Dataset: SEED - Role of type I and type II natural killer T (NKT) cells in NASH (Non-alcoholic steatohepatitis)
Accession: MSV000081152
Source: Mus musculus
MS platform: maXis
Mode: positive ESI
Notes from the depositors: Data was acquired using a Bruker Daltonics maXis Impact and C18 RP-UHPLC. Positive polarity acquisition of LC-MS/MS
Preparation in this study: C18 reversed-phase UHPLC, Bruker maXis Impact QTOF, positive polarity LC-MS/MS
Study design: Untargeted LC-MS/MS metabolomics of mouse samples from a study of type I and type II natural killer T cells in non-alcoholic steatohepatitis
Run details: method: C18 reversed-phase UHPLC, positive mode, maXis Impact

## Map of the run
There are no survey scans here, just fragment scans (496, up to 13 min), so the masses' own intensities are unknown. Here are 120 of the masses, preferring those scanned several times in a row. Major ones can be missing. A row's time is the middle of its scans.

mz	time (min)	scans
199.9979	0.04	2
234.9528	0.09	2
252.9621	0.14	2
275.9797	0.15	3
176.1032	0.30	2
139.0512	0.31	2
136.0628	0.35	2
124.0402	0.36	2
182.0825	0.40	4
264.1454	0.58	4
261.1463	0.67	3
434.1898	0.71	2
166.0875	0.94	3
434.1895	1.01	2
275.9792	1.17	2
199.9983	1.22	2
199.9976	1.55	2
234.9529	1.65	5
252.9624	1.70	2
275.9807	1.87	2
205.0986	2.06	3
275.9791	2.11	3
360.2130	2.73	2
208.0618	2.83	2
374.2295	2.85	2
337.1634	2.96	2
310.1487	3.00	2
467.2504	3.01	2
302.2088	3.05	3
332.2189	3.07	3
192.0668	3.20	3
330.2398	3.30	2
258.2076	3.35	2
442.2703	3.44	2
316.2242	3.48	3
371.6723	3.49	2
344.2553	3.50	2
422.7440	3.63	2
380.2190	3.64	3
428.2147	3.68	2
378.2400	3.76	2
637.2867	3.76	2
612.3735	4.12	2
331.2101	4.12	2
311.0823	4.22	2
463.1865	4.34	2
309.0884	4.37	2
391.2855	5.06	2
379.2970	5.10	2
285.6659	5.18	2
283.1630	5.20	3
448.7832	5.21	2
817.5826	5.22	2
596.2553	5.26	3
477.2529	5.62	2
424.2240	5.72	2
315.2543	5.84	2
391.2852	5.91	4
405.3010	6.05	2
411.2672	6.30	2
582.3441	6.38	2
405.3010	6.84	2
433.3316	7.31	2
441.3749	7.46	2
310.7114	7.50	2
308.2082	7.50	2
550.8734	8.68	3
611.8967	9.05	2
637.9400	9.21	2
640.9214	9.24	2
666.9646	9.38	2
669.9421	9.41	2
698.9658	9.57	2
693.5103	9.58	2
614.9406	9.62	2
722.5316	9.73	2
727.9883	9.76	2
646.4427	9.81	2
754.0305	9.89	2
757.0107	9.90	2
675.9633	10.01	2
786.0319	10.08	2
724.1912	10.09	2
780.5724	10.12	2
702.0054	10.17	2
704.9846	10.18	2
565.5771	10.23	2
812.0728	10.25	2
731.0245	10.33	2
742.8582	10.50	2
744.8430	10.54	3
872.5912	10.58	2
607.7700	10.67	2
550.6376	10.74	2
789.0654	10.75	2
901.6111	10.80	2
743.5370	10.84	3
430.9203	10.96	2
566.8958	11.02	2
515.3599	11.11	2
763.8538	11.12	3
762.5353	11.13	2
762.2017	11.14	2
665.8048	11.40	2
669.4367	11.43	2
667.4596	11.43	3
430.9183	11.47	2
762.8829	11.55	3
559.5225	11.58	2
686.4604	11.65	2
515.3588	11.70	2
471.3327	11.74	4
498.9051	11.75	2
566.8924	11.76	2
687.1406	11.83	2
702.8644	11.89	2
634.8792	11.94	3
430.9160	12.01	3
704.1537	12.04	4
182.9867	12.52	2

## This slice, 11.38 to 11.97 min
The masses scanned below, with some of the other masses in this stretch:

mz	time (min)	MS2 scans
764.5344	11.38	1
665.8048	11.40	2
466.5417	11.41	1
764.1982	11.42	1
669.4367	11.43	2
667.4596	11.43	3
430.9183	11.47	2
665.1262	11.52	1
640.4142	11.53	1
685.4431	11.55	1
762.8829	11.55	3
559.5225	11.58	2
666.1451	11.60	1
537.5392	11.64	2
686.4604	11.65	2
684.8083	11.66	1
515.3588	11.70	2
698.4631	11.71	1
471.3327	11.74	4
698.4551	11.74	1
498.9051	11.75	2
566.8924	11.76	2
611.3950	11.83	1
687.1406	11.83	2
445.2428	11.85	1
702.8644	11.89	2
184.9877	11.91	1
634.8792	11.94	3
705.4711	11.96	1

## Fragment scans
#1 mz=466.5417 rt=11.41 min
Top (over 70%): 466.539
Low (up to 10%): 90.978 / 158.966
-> Best ion formula, uncertain: C32H68N+. A better scan would help confirm this.

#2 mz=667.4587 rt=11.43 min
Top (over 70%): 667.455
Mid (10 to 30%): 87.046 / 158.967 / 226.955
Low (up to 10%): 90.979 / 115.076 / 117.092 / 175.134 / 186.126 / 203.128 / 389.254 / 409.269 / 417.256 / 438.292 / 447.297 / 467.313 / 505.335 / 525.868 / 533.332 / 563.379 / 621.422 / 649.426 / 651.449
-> Losses from the precursor: C2H6O to 621.422. Small ions: 87.046 C4H7O2+.

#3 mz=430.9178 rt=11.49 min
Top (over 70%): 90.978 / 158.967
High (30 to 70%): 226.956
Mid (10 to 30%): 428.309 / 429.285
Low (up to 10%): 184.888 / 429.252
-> Likely salt cluster ion. Estimated probability 0.84.

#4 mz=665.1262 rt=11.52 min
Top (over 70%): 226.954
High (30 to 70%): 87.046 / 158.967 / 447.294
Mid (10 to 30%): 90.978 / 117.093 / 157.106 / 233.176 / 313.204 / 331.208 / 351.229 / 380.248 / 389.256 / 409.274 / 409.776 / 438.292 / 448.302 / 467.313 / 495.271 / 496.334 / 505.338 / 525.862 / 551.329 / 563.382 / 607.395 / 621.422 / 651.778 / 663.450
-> Small ions: 117.093 C6H13O2+, 87.046 C4H7O2+.

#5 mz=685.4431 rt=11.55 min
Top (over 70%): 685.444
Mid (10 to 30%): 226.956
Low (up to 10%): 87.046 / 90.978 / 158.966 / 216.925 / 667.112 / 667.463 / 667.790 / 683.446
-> Best ion formula, uncertain: C42H63NaO4P+. This ion alone may not settle the call.

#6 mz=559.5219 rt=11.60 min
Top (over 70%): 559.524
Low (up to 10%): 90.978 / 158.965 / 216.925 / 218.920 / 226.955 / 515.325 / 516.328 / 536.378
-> Composition C34H68N2NaO2+; not identified further. This ion alone may not settle the call.

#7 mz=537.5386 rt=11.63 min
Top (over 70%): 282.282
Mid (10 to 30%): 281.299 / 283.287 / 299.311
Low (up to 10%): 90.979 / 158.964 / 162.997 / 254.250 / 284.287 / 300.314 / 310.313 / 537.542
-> [M+H]+ of C34H68N2O2; a weak lead is N-[2-(hexadecanoylamino)ethyl]hexadecanamide, CCCCCCCCCCCCCCCC(=O)NCCNC(=O)CCCCCCCCCCCCCCC or something close to it. Estimated probability 0.68.
Fragment ions:
  281.299 = C18H37N2+
  282.282 = C18H36NO+
  299.311 = C18H39N2O+
  537.542 = C34H69N2O2+ (precursor)

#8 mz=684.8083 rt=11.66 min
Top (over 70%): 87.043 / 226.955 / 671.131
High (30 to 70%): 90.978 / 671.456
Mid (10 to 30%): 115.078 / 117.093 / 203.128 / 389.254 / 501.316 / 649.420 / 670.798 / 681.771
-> Likely inorganic or metal-containing ion. A better scan would help confirm this. Estimated probability 0.78.

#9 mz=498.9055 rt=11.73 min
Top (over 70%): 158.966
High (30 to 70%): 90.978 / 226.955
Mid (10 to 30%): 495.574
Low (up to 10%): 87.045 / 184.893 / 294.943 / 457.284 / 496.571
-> Likely salt cluster ion. Estimated probability 0.96.

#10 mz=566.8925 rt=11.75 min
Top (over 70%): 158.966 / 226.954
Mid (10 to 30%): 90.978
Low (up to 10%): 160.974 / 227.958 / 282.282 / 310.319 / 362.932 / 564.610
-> Likely salt cluster ion. Estimated probability 0.80.

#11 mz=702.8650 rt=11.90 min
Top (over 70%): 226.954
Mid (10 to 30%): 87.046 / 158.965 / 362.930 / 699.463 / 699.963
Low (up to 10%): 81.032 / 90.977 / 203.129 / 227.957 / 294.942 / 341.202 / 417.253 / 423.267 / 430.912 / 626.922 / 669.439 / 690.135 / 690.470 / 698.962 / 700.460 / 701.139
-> Likely salt cluster ion. Estimated probability 0.82.

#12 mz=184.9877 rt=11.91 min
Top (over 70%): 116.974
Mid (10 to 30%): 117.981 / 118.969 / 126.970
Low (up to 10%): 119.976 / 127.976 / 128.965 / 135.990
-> Likely inorganic or metal-containing ion. Estimated probability 0.80.

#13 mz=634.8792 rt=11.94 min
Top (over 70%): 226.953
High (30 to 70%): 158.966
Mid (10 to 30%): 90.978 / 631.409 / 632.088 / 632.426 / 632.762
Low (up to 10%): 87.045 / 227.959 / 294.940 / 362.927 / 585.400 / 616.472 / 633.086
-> Likely salt cluster ion. Estimated probability 0.80.

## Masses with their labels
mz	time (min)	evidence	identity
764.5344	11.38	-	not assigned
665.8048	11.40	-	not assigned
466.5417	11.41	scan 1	tentatively C32H68N+
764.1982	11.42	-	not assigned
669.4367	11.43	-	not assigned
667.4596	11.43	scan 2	not assigned
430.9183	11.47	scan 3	probably a salt cluster ion
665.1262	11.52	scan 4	not assigned
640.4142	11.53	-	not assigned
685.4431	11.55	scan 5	tentatively C42H63NaO4P+
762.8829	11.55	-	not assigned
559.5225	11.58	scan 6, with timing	probably [M+Na]+ of the molecule that gives 537.5392 (tentatively N-[2-(hexadecanoylamino)ethyl]hexadecanamide or an isomer), usually a lab contaminant
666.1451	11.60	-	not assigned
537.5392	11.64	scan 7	tentatively N-[2-(hexadecanoylamino)ethyl]hexadecanamide or an isomer, C34H68N2O2 [M+H]+, usually a lab contaminant
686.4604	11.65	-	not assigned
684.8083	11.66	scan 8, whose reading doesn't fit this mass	not assigned
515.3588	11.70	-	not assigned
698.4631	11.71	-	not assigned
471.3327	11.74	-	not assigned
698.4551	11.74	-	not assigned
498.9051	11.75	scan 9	probably a salt cluster ion
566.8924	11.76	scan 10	probably a salt cluster ion
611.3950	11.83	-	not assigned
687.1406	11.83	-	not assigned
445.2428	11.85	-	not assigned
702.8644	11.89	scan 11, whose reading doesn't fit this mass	not assigned
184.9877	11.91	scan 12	probably an inorganic or metal-containing ion
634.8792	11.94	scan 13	probably a salt cluster ion
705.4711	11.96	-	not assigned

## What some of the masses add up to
- At 11.64 min, 2 masses probably come from one molecule, tentatively N-[2-(hexadecanoylamino)ethyl]hexadecanamide or an isomer (C34H68N2O2), usually a lab contaminant: 537.5392 [M+H]+ and 559.5225 [M+Na]+.